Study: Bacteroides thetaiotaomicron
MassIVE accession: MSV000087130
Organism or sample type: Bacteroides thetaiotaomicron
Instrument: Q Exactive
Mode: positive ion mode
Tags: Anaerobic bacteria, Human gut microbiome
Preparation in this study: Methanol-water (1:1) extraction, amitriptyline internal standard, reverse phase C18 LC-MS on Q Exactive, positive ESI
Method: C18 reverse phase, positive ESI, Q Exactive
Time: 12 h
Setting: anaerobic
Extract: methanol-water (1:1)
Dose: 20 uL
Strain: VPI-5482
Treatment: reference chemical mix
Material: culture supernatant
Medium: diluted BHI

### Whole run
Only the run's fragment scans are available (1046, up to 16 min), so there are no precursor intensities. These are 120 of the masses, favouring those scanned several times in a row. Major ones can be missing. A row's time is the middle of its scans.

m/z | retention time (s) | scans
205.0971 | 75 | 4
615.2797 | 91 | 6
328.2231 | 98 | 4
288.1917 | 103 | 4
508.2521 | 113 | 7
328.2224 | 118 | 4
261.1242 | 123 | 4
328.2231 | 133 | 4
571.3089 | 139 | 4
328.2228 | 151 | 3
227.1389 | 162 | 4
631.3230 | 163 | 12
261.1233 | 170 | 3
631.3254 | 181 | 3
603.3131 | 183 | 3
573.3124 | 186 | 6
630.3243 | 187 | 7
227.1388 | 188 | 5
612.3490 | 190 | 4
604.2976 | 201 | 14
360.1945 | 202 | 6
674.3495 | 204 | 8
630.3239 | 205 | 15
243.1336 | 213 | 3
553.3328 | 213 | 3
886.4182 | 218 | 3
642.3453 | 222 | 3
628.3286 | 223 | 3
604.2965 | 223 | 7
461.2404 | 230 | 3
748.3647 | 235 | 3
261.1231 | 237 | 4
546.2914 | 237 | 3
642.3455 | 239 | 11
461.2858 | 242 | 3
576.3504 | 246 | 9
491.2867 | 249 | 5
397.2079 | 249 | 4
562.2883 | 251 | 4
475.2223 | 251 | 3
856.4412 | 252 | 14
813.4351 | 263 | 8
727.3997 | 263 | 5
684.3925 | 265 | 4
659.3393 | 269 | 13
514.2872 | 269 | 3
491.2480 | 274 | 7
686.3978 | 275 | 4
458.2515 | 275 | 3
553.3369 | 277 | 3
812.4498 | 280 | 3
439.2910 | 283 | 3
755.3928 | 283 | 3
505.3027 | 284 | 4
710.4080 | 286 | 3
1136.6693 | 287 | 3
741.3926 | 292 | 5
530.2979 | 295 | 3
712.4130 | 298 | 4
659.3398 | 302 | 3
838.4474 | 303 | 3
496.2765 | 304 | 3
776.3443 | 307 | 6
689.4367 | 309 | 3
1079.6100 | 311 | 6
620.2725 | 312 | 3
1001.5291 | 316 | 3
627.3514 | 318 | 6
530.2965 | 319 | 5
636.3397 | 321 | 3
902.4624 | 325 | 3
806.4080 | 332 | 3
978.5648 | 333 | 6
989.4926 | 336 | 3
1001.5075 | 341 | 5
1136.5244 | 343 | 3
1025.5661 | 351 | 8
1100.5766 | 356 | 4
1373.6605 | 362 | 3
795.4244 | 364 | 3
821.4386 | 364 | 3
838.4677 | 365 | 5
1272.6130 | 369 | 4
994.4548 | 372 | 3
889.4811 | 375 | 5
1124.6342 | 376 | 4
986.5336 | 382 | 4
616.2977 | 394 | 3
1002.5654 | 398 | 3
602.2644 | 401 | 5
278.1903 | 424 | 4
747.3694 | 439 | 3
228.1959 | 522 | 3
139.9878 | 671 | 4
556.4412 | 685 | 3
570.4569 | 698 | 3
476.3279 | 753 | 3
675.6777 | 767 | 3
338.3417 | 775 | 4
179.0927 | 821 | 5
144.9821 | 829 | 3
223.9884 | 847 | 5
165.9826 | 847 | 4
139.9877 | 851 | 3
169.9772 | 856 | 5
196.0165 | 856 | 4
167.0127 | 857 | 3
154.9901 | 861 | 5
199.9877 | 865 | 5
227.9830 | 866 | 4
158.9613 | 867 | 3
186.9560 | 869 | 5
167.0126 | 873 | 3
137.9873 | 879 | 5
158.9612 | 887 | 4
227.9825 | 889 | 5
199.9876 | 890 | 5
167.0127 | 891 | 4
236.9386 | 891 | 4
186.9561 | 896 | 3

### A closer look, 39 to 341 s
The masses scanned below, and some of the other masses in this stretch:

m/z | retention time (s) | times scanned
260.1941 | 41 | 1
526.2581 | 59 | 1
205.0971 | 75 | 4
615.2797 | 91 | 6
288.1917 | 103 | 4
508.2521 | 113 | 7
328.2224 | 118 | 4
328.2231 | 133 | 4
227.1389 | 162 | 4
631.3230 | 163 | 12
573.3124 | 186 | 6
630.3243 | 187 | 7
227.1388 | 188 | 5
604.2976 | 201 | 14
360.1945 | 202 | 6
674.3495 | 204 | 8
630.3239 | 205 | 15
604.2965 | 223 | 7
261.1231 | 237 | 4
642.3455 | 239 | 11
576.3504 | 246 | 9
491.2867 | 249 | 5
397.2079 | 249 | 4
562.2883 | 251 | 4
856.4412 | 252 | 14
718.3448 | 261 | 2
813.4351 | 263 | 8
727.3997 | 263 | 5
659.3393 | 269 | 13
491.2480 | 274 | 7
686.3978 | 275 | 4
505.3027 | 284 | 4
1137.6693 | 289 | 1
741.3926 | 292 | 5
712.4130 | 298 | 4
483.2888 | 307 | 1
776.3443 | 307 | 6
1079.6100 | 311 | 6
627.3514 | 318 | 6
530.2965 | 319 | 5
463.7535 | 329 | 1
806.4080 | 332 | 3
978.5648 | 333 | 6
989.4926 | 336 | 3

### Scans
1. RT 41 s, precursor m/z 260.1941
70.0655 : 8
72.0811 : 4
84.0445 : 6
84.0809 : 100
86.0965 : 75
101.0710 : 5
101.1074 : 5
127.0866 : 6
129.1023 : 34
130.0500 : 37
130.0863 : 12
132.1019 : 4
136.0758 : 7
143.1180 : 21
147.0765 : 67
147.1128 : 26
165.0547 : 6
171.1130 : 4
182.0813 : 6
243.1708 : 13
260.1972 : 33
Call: Not annotated.

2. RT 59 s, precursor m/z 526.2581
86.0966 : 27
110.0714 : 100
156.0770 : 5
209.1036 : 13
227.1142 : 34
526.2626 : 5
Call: Small ions: 110.0714 C5H8N3+, 86.0966 C5H12N+. Possible markers: 110.0714 (histidine immonium), 86.0966 (leucine or isoleucine immonium).

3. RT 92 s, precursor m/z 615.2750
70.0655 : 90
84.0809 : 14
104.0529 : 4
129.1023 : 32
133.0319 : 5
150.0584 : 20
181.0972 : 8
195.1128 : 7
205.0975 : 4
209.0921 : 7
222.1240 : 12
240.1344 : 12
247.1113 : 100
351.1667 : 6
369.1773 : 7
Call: Best ion formula, uncertain: C27H40N6NaO9+. Another ion of the same compound would help confirm this. Confidence 0.82.
Peaks: m/z 70.0655 C4H8N+; m/z 84.0809 C5H10N+; m/z 129.1023 C6H13N2O+; m/z 181.0972 C9H13N2O2+; m/z 195.1128 C10H15N2O2+; m/z 205.0975 C11H13N2O2+; m/z 209.0921 C10H13N2O3+; m/z 222.1240 C11H16N3O2+; m/z 240.1344 C11H18N3O3+; m/z 247.1113 C18H15O+

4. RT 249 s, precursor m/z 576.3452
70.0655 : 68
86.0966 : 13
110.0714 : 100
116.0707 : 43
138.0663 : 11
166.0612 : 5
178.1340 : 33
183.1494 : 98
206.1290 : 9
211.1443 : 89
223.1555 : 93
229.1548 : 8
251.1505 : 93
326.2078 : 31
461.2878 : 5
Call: Small ions: 138.0663 C6H8N3O+, 116.0707 C5H10NO2+, 110.0714 C5H8N3+, 86.0966 C5H12N+, 70.0655 C4H8N+. Possible markers: 110.0714 (histidine immonium), 70.0655 (proline immonium).

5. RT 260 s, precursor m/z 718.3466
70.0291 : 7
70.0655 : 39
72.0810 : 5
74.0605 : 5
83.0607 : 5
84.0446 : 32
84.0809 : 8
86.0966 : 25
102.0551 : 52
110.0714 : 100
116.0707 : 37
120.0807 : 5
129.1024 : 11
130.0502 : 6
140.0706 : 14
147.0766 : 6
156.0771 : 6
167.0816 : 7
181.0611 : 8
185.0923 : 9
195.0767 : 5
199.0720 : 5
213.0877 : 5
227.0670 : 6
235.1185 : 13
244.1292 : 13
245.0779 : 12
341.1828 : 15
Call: Small ions: 167.0816 C8H11N2O2+, 147.0766 C5H11N2O3+, 130.0502 C5H8NO3+, 129.1024 C6H13N2O+, 116.0707 C5H10NO2+, 110.0714 C5H8N3+, 102.0551 C4H8NO2+, 86.0966 C5H12N+, 84.0809 C5H10N+, 84.0446 C4H6NO+, 83.0607 C4H7N2+, 72.0810 C4H10N+, 70.0655 C4H8N+, 70.0291 C3H4NO+. Possible markers: 110.0714 (histidine immonium), 86.0966 (leucine or isoleucine immonium), 84.0446 (glutamate or glutamine fragment).

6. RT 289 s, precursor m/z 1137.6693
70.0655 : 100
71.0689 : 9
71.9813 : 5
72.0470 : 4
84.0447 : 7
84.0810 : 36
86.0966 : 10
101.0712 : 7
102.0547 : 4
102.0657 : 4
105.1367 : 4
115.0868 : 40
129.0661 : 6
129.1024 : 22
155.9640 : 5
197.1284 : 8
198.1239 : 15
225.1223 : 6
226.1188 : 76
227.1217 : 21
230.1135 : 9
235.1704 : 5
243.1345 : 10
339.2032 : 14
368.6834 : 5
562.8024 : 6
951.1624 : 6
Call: Small ions: 129.1024 C6H13N2O+, 129.0661 C5H9N2O2+, 115.0868 C5H11N2O+, 101.0712 C4H9N2O+, 86.0966 C5H12N+, 84.0810 C5H10N+, 84.0447 C4H6NO+, 70.0655 C4H8N+. Possible markers: 84.0810 (lysine or pipecolate immonium), 70.0655 (proline immonium).

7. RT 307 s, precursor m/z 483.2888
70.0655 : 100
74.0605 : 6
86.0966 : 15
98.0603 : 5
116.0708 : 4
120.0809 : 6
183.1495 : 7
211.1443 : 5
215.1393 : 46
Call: Ranked ion formulas (unconfirmed): C25H43N2O5S+, score 0.72. Assuming C25H43N2O5S+: assigned product ions: 215.1393 C10H19N2O3+, 211.1443 C11H19N2O2+, 183.1495 C10H19N2O+, 120.0809 C8H10N+, 116.0708 C5H10NO2+, 98.0603 C5H8NO+, 86.0966 C5H12N+, 74.0605 C3H8NO+, 70.0655 C4H8N+.

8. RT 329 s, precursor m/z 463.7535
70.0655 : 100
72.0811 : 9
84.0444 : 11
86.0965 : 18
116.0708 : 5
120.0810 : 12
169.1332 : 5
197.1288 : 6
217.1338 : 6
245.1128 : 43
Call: Small ions: 120.0810 C8H10N+, 86.0965 C5H12N+, 84.0444 C4H6NO+, 72.0811 C4H10N+, 70.0655 C4H8N+. Possible markers: 86.0965 (leucine or isoleucine immonium), 70.0655 (proline immonium).

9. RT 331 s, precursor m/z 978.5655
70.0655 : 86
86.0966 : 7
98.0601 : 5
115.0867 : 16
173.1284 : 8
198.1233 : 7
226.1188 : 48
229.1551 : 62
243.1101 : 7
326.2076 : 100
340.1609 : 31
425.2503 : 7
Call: Best ion formula, uncertain: C45H76N11O13+. Confidence 0.59.
Peaks: m/z 70.0655 C4H8N+; m/z 86.0966 C5H12N+; m/z 98.0601 C5H8NO+; m/z 115.0867 C5H11N2O+; m/z 173.1284 C8H17N2O2+; m/z 198.1233 C9H16N3O2+; m/z 226.1188 C10H16N3O3+; m/z 229.1551 C11H21N2O3+

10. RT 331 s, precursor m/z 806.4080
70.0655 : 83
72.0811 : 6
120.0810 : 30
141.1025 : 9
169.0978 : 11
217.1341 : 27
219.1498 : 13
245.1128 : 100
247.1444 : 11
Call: [M+H]+ of C41H55N7O10; probably CC(NC(=O)C(NC(=O)C(N)Cc1ccccc1)C(C)C)C(=O)N1CCCC1C(=O)NC(Cc1ccccc1)C(=O)N1CCCC1C(=O)NC(CCC(=O)O)C(=O)O or a near isomer. Confidence 0.74. Class: Carboxylic acids and derivatives.
Peaks: m/z 70.0655 C4H8N+; m/z 72.0811 C4H10N+; m/z 120.0810 C8H10N+; m/z 141.1025 C7H13N2O+; m/z 169.0978 C8H13N2O2+; m/z 217.1341 C13H17N2O+; m/z 219.1498 C13H19N2O+; m/z 245.1128 C10H17N2O5+; m/z 247.1444 C14H19N2O2+

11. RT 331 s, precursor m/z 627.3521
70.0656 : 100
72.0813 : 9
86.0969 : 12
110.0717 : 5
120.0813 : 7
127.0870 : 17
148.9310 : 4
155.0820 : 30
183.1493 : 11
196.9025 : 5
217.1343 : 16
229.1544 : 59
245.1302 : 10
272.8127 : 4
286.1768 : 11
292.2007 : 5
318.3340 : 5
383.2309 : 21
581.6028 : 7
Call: [M+H]+ of C32H46N6O7; probably Isoleucine, L-prolyl-phenylalanyl-prolylglycyl-prolyl-, CCC(C)C(NC(=O)C1CCCN1C(=O)CNC(=O)C1CCCN1C(=O)C(Cc1ccccc1)NC(=O)C1CCCN1)C(=O)O or a near isomer. Confidence 0.74. Class: Polypeptides.
Peaks: m/z 70.0656 C4H8N+; m/z 72.0813 C4H10N+; m/z 86.0969 C5H12N+; m/z 110.0717 C5H8N3+; m/z 120.0813 C8H10N+; m/z 127.0870 C6H11N2O+; m/z 155.0820 C7H11N2O2+; m/z 183.1493 C10H19N2O+; m/z 217.1343 C13H17N2O+; m/z 229.1544 C11H21N2O3+; m/z 286.1768 C13H24N3O4+

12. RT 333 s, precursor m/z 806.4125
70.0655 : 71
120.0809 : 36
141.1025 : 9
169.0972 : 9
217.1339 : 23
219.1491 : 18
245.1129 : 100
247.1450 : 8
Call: [M+H]+ of C41H55N7O10; probably CC(NC(=O)C(NC(=O)C(N)Cc1ccccc1)C(C)C)C(=O)N1CCCC1C(=O)NC(Cc1ccccc1)C(=O)N1CCCC1C(=O)NC(CCC(=O)O)C(=O)O or a near isomer. Confidence 0.74.
Peaks: m/z 70.0655 C4H8N+; m/z 120.0809 C8H10N+; m/z 141.1025 C7H13N2O+; m/z 169.0972 C8H13N2O2+; m/z 217.1339 C13H17N2O+; m/z 219.1491 C13H19N2O+; m/z 245.1129 C10H17N2O5+; m/z 247.1450 C14H19N2O2+

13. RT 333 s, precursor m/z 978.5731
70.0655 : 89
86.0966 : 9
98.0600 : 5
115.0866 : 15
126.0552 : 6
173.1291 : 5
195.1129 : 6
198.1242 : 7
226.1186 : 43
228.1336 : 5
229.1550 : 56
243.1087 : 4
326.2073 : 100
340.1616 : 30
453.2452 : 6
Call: Small ions: 126.0552 C6H8NO2+, 115.0866 C5H11N2O+, 86.0966 C5H12N+, 70.0655 C4H8N+. Possible markers: 70.0655 (proline immonium).

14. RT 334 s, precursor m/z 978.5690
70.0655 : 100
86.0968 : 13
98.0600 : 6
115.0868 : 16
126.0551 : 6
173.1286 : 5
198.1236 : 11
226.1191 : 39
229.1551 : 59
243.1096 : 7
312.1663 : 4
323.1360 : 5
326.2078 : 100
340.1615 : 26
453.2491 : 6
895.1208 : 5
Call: Small ions: 126.0551 C6H8NO2+, 115.0868 C5H11N2O+, 98.0600 C5H8NO+, 86.0968 C5H12N+, 70.0655 C4H8N+. Possible markers: 70.0655 (proline immonium).

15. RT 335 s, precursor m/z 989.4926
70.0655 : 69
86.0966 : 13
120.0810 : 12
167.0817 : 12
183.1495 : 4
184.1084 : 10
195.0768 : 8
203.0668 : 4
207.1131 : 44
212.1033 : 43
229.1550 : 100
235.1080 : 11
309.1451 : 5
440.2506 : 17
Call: Best ion formula, uncertain: C45H69N10O15+. Confidence 0.81.
Peaks: m/z 70.0655 C4H8N+; m/z 86.0966 C5H12N+; m/z 120.0810 C8H10N+; m/z 167.0817 C8H11N2O2+; m/z 183.1495 C10H19N2O+; m/z 184.1084 C8H14N3O2+; m/z 195.0768 C9H11N2O3+; m/z 207.1131 C11H15N2O2+; m/z 212.1033 C9H14N3O3+; m/z 229.1550 C11H21N2O3+; m/z 235.1080 C12H15N2O3+

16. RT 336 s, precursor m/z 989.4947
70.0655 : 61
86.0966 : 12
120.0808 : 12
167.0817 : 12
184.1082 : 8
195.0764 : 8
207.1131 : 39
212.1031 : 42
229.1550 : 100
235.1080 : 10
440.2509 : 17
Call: Best ion formula, uncertain: C45H69N10O15+. Confidence 0.81.
Peaks: m/z 70.0655 C4H8N+; m/z 86.0966 C5H12N+; m/z 120.0808 C8H10N+; m/z 167.0817 C8H11N2O2+; m/z 184.1082 C8H14N3O2+; m/z 195.0764 C9H11N2O3+; m/z 207.1131 C11H15N2O2+; m/z 212.1031 C9H14N3O3+; m/z 229.1550 C11H21N2O3+; m/z 235.1080 C12H15N2O3+

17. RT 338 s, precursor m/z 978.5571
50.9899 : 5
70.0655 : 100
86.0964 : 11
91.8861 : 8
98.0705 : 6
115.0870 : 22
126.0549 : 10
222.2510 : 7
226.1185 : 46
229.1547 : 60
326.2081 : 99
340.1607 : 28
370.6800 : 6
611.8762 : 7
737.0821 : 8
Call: Best ion formula, uncertain: C45H76N11O13+. Confidence 0.59.
Peaks: m/z 70.0655 C4H8N+; m/z 86.0964 C5H12N+; m/z 98.0705 C4H8N3+; m/z 115.0870 C5H11N2O+; m/z 126.0549 C6H8NO2+; m/z 226.1185 C10H16N3O3+; m/z 229.1547 C11H21N2O3+

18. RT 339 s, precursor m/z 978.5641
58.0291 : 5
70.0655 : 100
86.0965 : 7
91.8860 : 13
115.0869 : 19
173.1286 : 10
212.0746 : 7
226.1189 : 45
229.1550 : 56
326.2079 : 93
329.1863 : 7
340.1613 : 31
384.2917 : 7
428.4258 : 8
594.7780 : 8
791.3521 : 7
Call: Best ion formula, uncertain: C45H76N11O13+. Confidence 0.59.
Peaks: m/z 58.0291 C2H4NO+; m/z 70.0655 C4H8N+; m/z 86.0965 C5H12N+; m/z 115.0869 C5H11N2O+; m/z 173.1286 C8H17N2O2+; m/z 226.1189 C10H16N3O3+; m/z 229.1550 C11H21N2O3+; m/z 329.1863 C19H25N2O3+; m/z 428.4258 C30H54N+

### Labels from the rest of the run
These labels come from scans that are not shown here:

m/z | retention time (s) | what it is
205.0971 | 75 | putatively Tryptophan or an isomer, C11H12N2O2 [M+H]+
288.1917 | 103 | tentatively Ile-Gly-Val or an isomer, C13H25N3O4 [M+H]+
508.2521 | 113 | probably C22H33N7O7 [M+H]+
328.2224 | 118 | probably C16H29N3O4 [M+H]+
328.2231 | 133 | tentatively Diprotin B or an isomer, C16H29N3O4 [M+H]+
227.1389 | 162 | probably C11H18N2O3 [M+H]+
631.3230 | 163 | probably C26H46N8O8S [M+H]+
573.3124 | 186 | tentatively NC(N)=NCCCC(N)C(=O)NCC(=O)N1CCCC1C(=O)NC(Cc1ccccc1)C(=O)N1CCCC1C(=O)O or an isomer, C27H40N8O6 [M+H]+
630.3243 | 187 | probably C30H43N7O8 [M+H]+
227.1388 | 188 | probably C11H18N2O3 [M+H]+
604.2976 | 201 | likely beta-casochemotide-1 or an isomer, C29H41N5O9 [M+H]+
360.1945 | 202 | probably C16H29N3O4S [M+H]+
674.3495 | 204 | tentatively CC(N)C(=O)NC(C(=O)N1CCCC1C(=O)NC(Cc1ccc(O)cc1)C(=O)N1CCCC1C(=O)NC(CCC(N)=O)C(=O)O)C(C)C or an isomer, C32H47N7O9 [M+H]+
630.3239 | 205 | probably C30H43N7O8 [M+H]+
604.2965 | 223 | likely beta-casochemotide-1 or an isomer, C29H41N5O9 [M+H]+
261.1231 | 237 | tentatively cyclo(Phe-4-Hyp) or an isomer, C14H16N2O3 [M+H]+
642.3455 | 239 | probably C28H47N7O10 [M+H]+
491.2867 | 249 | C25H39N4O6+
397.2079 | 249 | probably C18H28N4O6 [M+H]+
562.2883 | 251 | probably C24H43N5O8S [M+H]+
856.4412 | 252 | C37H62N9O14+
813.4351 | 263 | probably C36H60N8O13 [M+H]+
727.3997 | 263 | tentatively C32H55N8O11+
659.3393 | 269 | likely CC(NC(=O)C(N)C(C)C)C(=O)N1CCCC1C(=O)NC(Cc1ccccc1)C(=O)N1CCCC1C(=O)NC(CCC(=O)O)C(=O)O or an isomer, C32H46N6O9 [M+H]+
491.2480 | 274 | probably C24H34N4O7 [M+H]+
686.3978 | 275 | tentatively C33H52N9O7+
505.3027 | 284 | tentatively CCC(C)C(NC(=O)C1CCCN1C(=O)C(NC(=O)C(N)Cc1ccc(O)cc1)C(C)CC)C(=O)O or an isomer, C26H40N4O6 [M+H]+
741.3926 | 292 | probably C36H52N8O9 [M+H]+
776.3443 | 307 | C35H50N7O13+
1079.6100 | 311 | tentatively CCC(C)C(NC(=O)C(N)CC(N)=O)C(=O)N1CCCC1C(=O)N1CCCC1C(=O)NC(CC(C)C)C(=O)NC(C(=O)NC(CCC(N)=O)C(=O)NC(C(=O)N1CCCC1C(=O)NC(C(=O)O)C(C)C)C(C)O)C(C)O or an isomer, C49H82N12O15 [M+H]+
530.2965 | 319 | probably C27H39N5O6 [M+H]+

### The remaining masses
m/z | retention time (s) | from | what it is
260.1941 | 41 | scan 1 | unlabelled
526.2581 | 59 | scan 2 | unlabelled
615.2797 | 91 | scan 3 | tentatively C27H40N6NaO9+
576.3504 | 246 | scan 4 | unlabelled
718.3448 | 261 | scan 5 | unlabelled
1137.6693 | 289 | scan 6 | unlabelled
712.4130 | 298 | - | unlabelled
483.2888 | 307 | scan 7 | unlabelled
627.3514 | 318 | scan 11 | likely Isoleucine, L-prolyl-phenylalanyl-prolylglycyl-prolyl- or an isomer, C32H46N6O7 [M+H]+
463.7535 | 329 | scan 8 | unlabelled
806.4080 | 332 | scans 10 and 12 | likely CC(NC(=O)C(NC(=O)C(N)Cc1ccccc1)C(C)C)C(=O)N1CCCC1C(=O)NC(Cc1ccccc1)C(=O)N1CCCC1C(=O)NC(CCC(=O)O)C(=O)O or an isomer, C41H55N7O10 [M+H]+
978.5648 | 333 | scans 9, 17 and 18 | tentatively C45H76N11O13+
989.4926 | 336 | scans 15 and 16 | tentatively C45H69N10O15+